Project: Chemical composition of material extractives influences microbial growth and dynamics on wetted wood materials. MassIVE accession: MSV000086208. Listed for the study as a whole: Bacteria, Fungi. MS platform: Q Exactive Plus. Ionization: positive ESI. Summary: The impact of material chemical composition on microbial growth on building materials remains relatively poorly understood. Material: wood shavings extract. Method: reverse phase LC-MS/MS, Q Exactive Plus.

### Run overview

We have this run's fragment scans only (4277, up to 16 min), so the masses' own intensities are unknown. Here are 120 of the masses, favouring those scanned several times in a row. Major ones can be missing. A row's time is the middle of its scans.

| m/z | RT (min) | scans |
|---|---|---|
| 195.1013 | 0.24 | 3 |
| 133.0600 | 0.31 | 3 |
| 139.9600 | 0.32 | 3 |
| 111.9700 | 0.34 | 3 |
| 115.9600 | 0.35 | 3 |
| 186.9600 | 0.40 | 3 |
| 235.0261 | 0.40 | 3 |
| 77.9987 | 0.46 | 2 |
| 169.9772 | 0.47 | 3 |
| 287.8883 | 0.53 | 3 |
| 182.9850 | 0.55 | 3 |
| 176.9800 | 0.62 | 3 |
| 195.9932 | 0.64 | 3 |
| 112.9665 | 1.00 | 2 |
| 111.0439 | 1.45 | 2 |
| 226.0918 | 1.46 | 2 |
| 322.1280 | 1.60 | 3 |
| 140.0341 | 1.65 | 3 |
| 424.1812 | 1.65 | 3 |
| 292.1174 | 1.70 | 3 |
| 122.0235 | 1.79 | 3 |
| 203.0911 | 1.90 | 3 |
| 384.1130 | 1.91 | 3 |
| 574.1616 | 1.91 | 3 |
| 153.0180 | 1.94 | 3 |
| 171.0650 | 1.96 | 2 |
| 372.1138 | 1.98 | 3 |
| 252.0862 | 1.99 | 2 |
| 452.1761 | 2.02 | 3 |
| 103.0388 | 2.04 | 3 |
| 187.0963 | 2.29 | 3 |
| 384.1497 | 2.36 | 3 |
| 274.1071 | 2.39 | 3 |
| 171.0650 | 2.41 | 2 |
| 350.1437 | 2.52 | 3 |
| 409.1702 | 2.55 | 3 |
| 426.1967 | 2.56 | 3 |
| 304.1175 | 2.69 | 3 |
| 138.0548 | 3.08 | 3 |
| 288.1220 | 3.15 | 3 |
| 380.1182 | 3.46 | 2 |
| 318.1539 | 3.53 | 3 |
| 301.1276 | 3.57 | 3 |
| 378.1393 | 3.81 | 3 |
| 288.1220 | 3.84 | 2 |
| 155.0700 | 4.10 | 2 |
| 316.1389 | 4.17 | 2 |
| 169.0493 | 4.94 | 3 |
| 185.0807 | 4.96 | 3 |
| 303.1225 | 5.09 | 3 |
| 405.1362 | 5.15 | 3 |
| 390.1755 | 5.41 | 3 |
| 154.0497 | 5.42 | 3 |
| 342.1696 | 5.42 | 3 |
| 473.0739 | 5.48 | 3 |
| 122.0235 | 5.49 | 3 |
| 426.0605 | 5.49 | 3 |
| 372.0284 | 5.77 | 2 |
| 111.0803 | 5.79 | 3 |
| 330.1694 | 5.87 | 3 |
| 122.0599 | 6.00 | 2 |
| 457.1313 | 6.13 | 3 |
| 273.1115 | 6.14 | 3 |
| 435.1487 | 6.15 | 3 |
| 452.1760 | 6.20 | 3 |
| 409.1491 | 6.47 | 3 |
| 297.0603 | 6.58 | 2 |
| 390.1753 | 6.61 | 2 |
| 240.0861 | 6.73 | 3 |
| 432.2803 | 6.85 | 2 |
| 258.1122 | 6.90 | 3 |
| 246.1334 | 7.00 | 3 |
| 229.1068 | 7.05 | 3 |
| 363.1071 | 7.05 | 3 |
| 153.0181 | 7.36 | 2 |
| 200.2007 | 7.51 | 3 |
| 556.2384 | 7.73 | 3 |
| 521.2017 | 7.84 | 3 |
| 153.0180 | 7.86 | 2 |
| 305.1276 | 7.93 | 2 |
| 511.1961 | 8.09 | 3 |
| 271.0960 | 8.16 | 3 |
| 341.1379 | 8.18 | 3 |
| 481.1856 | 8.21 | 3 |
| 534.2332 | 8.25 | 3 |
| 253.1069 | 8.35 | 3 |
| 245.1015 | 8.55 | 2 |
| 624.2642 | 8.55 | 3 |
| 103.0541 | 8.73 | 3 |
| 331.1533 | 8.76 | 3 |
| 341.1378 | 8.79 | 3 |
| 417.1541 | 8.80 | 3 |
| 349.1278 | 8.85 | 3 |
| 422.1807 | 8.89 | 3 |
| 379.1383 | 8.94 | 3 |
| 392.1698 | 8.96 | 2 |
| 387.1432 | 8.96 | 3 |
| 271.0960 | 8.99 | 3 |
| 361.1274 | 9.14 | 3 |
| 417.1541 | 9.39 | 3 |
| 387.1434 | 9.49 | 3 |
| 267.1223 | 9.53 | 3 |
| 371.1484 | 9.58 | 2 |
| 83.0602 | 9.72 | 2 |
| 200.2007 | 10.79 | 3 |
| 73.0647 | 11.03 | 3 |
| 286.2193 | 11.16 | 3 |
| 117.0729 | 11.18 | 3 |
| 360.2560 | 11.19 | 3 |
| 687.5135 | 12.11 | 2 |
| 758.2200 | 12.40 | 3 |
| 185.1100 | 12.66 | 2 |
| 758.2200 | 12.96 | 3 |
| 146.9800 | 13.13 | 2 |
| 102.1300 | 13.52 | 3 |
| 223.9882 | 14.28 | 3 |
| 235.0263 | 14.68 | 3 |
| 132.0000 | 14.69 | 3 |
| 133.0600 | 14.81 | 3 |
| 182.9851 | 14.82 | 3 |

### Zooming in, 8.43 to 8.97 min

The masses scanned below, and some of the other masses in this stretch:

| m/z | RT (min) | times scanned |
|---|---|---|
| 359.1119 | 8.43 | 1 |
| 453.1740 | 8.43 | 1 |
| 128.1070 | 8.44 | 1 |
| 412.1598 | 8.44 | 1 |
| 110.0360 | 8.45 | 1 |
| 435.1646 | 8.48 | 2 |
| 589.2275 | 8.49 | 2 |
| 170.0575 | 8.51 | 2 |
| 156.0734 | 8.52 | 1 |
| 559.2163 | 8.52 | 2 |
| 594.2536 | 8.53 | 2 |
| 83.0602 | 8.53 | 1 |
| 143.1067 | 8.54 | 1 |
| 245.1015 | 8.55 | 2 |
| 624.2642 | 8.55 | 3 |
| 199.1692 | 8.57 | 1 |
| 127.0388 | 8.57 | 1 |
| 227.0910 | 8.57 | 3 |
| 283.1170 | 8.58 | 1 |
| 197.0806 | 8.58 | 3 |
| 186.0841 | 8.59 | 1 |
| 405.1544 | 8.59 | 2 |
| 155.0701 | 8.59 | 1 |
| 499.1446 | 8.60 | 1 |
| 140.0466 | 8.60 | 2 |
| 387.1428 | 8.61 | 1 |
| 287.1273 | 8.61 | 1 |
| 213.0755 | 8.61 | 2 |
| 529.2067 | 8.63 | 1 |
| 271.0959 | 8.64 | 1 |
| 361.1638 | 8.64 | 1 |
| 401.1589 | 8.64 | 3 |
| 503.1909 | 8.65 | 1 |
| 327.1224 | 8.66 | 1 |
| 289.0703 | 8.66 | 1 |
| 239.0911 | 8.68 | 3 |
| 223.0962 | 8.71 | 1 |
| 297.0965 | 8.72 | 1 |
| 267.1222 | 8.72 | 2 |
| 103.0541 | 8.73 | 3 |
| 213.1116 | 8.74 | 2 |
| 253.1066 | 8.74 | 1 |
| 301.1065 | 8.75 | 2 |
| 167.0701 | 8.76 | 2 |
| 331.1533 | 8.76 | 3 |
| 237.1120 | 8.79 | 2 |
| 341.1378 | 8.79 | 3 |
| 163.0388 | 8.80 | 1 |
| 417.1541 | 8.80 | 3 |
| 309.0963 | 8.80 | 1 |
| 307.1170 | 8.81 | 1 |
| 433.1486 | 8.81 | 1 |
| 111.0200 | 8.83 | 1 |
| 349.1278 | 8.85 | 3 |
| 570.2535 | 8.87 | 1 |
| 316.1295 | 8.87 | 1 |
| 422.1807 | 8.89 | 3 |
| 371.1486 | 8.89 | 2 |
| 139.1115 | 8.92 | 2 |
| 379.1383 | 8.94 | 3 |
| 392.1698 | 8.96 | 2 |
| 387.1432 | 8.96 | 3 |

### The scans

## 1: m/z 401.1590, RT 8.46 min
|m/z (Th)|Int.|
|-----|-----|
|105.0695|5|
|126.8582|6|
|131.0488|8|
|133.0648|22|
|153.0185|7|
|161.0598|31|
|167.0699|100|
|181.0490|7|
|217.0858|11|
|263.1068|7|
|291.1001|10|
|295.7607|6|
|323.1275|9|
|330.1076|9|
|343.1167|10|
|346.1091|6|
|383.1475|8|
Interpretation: Ion formula C22H25O7+; adduct and structure open. Estimated probability 0.94.

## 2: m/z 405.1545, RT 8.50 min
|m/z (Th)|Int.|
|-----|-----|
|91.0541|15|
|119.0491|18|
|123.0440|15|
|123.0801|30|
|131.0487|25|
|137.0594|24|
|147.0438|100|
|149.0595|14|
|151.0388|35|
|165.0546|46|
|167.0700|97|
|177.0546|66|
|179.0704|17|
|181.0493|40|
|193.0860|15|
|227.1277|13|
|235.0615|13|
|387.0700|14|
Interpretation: Best ion formula, uncertain: C21H25O8+. This scan alone may not settle the call. Estimated probability 0.83.
Chance of each structure for C21H24O8 [M+H]+:
COc1cc(C=CCO)ccc1OC(CO)C(=O)c1cc(OC)c(O)c(OC)c1 (in silico): 7%
Nitidanin, COc1cc(C2Oc3cc(C=CCO)cc(OC)c3OC2CO)cc(OC)c1O: 5%
COc1cc(O)cc(C2OCC3(O)C(c4cc(OC)c(O)c(OC)c4)OCC23)c1: 3%
not listed: 85%

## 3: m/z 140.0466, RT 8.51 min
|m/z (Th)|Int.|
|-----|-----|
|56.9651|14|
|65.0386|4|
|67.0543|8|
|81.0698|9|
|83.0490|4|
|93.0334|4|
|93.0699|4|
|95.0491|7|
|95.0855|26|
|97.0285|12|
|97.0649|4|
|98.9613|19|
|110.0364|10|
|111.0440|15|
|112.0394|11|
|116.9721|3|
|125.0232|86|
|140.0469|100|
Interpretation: Mass differences fit CH2O to 110.0364. Small ions: 125.0232 C6H5O3+, 112.0394 C5H6NO2+, 111.0440 C6H7O2+, 97.0285 C5H5O2+, 67.0543 C5H7+.

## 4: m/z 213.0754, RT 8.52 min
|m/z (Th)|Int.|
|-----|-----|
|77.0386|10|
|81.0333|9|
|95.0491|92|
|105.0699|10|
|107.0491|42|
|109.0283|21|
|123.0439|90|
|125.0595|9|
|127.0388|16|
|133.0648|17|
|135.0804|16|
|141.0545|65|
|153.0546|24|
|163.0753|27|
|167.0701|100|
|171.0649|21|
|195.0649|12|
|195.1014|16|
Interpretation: Assigned product ions: 167.0701 C9H11O3+, 153.0546 C8H9O3+, 141.0545 C7H9O3+, 123.0439 C7H7O2+, 107.0491 C7H7O+, 95.0491 C6H7O+. Ion formula C10H13O5+; adduct and structure open. Estimated probability 1.00.

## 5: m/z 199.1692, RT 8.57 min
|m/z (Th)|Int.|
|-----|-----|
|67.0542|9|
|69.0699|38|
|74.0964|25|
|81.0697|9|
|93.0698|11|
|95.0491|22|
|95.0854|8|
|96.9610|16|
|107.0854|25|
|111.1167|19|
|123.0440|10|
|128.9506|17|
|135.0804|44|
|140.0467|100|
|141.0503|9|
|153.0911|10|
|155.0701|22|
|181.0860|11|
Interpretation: Assigned ions: 111.1167 C8H15+, 107.0854 C8H11+, 95.0491 C6H7O+, 69.0699 C5H9+. Ion C12H23O2+, likely [M+H]+ of C12H22O2; structure open. Some main peaks are unassigned, so the spectrum may be mixed.

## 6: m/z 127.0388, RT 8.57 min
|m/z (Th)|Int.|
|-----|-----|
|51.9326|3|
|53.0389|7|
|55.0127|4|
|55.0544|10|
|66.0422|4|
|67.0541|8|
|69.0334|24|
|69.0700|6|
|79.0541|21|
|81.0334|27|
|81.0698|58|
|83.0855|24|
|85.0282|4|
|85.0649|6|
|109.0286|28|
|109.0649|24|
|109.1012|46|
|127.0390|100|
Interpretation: Best ion formula, uncertain: C6H7O3+. Possibly formed in the source.

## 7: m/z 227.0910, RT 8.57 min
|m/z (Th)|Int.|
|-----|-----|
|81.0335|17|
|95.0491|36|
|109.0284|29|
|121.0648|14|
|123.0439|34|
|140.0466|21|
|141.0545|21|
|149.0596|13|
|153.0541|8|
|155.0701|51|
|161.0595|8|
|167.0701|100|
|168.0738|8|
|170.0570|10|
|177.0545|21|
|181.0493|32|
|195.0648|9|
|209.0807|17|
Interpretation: Ion C11H15O5+, likely [M+H]+ of C11H14O5; structure open. Estimated probability 0.95. Likely class: Organooxygen compounds.
Chance of each structure for C11H14O5 [M+H]+:
COc1cc(C(=O)CCO)cc(OC)c1O: 15%
not listed: 85%

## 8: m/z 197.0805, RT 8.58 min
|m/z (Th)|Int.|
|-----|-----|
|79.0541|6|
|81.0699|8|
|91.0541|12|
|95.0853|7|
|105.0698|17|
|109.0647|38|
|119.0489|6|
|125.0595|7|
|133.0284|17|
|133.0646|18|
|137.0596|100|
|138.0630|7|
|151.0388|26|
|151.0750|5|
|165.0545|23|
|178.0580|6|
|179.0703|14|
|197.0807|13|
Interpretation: Peaks explained: 137.0596 C8H9O2+, 109.0647 C7H9O+. Ion formula C10H13O4+; adduct and structure open. Estimated probability 1.00.

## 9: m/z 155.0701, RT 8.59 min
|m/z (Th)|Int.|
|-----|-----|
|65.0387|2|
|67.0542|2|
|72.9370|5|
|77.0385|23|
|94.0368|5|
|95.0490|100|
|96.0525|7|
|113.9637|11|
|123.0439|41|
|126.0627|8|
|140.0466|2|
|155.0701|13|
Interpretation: Ion formula C8H11O3+; adduct and structure open. Estimated probability 1.00. Likely class: Phenols.

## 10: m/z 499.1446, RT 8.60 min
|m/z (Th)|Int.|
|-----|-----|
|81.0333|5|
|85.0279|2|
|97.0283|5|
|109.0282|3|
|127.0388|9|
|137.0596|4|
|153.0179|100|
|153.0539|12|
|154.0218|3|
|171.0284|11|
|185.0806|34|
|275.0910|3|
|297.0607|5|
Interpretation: Ion formula C22H27O13+; adduct and structure open. Estimated probability 1.00. Likely class: Organooxygen compounds.

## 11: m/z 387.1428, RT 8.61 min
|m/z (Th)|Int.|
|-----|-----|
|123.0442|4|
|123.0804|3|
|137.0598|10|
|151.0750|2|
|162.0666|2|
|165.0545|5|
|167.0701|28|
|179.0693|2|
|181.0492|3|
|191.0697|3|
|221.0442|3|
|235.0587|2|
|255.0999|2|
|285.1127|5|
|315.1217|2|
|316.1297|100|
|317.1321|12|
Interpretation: Best ion formula, uncertain: C21H23O7+. Estimated probability 0.69.

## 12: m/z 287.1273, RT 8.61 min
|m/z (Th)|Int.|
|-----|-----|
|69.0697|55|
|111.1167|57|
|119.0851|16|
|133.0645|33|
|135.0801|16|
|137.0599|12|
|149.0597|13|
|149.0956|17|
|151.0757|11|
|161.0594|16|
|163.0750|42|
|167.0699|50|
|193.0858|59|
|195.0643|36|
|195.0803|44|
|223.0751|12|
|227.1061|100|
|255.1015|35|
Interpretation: Assigned product ions: 227.1061 C15H15O2+, 195.0803 C14H11O+, 193.0858 C11H13O3+, 167.0699 C9H11O3+, 163.0750 C10H11O2+, 69.0697 C5H9+. Ion formula C17H19O4+; adduct and structure open. Estimated probability 1.00.

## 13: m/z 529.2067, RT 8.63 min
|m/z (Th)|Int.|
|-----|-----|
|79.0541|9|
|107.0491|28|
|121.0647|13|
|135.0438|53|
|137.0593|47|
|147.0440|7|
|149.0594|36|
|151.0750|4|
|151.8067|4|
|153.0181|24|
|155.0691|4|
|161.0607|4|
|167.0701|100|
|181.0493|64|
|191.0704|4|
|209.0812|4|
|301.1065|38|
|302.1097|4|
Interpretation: Ion formula C28H33O10+; adduct and structure open. Estimated probability 0.94.

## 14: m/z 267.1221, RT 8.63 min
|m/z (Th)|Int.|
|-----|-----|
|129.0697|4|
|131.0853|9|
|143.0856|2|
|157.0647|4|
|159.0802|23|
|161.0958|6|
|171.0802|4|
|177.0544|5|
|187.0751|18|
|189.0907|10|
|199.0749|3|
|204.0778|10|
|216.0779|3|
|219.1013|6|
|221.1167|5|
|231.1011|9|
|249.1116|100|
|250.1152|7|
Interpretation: Ion C14H19O5+, likely [M+H]+ of C14H18O5; structure open. Estimated probability 0.94.

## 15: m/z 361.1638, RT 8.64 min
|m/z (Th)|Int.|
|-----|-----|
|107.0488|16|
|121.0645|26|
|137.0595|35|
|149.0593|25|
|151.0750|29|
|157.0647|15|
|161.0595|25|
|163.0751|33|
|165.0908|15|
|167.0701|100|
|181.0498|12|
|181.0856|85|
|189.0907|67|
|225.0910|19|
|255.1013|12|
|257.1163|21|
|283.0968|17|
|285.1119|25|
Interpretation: Fragment formulas: 189.0907 C12H13O2+, 181.0856 C10H13O3+, 167.0701 C9H11O3+. Ion formula C20H25O6+; adduct and structure open. Estimated probability 1.00.

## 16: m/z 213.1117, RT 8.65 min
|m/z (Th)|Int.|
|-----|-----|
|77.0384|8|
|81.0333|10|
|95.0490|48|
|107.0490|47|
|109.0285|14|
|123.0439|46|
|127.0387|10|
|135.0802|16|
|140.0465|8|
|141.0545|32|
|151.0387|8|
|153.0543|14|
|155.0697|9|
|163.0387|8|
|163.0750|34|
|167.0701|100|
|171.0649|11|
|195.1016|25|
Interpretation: Ion formula C11H17O4+; adduct and structure open. Estimated probability 0.99.

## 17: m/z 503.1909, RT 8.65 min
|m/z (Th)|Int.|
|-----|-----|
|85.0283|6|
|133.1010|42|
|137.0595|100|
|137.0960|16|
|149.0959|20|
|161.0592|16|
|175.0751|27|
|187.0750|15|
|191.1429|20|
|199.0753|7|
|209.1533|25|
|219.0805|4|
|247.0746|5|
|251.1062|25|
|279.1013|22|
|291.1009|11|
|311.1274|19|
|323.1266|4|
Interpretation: Assigned product ions: 137.0595 C8H9O2+, 133.1010 C10H13+. Ion formula C26H31O10+; adduct and structure open. Estimated probability 1.00.

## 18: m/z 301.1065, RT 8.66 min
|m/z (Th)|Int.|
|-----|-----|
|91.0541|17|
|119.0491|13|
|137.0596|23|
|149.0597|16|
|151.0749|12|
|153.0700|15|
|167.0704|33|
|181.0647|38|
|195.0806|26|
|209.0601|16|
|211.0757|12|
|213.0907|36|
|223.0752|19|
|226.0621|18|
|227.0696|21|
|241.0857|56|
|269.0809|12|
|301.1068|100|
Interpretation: Assigned ions: 241.0857 C15H13O3+, 213.0907 C14H13O2+, 181.0647 C13H9O+, 167.0704 C9H11O3+. Ion formula C17H17O5+; adduct and structure open. Estimated probability 1.00.

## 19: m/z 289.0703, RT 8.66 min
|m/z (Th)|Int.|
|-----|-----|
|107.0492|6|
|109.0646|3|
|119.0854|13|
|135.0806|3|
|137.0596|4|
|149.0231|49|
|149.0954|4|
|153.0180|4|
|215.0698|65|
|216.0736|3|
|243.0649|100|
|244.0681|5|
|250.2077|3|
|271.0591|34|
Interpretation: Fragment formulas: 271.0591 C15H11O5+, 243.0649 C14H11O4+, 215.0698 C13H11O3+, 149.0231 C8H5O3+, 107.0492 C7H7O+. Tentatively Dihydrokaempferol, O=C1c2c(O)cc(O)cc2OC(c2ccc(O)cc2)C1O (C15H12O6, [M+H]+). Estimated probability 0.58. Likely class: Flavonoids.
Chance of each structure for C15H12O6 [M+H]+:
Dihydrokaempferol, O=C1c2c(O)cc(O)cc2OC(c2ccc(O)cc2)C1O: 58%
not listed: 42%

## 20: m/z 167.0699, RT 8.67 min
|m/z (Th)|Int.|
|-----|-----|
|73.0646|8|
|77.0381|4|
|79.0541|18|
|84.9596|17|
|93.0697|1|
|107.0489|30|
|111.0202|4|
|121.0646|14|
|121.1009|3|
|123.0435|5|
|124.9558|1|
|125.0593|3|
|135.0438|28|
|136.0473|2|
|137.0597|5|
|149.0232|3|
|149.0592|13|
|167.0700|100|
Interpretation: Ion formula C9H11O3+; adduct and structure open. Estimated probability 1.00.

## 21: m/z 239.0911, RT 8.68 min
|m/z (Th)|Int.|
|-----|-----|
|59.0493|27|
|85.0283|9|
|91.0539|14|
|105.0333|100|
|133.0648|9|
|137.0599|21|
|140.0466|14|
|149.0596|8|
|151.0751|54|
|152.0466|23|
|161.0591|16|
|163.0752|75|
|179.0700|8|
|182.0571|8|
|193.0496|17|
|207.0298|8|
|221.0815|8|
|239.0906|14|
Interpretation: Ion C12H15O5+, likely [M+H]+ of C12H14O5; structure open. Estimated probability 0.90.

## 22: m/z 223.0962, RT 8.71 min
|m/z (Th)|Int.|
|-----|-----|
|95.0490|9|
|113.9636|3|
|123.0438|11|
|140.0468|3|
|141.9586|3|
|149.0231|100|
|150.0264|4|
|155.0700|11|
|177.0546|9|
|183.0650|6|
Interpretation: Fragments: 155.0700 C8H11O3+, 149.0231 C8H5O3+. Ion formula C12H15O4+; adduct and structure open. Estimated probability 1.00.

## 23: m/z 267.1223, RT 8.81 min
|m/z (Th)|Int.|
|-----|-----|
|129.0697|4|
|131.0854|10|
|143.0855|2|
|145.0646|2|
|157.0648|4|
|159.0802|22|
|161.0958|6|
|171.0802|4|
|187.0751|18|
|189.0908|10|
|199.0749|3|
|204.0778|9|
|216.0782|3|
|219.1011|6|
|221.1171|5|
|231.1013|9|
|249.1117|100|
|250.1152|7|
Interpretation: Ion C14H19O5+, likely [M+H]+ of C14H18O5; structure open. Estimated probability 0.94.

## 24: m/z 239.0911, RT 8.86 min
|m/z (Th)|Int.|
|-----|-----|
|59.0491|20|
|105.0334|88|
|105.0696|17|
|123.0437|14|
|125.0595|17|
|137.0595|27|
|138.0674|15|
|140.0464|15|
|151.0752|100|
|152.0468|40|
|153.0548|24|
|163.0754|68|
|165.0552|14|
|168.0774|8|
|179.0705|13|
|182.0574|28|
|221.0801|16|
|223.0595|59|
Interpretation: Ion C12H15O5+, likely [M+H]+ of C12H14O5; structure open. Estimated probability 0.83.

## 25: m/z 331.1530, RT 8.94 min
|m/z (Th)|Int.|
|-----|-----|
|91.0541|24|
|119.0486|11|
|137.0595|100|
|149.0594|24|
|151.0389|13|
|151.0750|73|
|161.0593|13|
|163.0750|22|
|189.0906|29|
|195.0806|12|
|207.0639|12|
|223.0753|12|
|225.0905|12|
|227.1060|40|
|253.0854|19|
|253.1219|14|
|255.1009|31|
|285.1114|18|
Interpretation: Ion formula C19H23O5+; adduct and structure open. Estimated probability 1.00.

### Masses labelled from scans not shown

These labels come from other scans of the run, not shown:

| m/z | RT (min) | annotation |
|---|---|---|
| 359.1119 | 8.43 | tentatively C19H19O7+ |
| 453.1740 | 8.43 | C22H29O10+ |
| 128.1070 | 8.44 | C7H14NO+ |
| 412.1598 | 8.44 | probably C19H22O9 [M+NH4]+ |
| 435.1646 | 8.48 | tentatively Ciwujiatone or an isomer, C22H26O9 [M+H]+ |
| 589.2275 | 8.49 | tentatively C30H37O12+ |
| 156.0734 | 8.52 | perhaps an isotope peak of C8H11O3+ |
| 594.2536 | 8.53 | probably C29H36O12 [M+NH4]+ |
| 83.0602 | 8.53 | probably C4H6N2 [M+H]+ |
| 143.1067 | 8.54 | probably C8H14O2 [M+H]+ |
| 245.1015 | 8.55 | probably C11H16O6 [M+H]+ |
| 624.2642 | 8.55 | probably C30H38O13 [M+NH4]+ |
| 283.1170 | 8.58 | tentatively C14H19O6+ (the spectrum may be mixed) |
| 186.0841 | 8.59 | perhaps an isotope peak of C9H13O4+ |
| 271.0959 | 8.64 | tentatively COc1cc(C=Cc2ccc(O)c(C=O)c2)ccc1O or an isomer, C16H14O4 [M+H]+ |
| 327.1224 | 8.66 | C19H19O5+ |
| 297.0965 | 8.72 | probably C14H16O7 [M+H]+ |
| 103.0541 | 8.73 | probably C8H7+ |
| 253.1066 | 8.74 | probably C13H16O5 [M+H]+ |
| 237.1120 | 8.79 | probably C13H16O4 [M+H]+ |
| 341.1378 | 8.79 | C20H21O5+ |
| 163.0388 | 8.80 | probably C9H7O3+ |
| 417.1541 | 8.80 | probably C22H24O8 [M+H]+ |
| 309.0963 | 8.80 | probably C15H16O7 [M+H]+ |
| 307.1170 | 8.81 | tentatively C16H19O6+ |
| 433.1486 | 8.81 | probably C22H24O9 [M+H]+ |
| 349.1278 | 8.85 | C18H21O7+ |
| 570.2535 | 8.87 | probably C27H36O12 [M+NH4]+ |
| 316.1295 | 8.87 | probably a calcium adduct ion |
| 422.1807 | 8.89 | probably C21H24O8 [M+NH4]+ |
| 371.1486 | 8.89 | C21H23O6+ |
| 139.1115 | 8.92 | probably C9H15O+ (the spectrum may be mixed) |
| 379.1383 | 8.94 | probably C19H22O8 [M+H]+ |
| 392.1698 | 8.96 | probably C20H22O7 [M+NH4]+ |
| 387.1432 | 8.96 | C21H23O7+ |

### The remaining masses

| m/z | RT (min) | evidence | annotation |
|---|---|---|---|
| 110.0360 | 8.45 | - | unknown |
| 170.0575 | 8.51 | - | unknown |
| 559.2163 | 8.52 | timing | probably [M+H-H2O]+ of the molecule that gives 594.2536 (C29H36O12) |
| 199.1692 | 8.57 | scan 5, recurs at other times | probably C12H22O2 [M+H]+ (the spectrum may be mixed) (perhaps background, or a peak's tail) |
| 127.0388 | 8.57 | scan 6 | tentatively C6H7O3+ |
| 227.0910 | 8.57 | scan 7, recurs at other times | probably C11H14O5 [M+H]+ (perhaps background, or a peak's tail) |
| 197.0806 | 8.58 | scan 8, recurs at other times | C10H13O4+ (perhaps background, or a peak's tail) |
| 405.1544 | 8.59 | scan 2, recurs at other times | tentatively C21H25O8+ (perhaps background, or a peak's tail) |
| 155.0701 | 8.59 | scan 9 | C8H11O3+ |
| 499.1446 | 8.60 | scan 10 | C22H27O13+ |
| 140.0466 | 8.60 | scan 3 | unknown |
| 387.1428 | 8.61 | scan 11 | tentatively C21H23O7+ |
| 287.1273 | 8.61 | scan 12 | C17H19O4+ |
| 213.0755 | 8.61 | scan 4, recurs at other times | C10H13O5+ (perhaps background, or a peak's tail) |
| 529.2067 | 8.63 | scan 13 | C28H33O10+ |
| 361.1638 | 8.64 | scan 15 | C20H25O6+ |
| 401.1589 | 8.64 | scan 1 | C22H25O7+ |
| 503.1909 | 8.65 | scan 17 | C26H31O10+ |
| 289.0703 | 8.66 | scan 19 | tentatively Dihydrokaempferol, C15H12O6 [M+H]+ |
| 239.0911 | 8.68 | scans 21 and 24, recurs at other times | probably C12H14O5 [M+H]+ (perhaps background, or a peak's tail) |
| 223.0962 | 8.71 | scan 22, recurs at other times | C12H15O4+ (perhaps background, or a peak's tail) |
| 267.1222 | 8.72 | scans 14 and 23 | probably C14H18O5 [M+H]+ |
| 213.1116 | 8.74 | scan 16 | C11H17O4+ |
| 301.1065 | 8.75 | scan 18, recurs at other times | C17H17O5+ (perhaps background, or a peak's tail) |
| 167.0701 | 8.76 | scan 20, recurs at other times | C9H11O3+ (perhaps background, or a peak's tail) |
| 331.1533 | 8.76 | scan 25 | C19H23O5+ |
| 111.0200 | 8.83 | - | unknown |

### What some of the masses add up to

- At 8.53 min, 2 masses probably come from one molecule, C29H36O12: 594.2536 [M+NH4]+ and 559.2163 [M+H-H2O]+.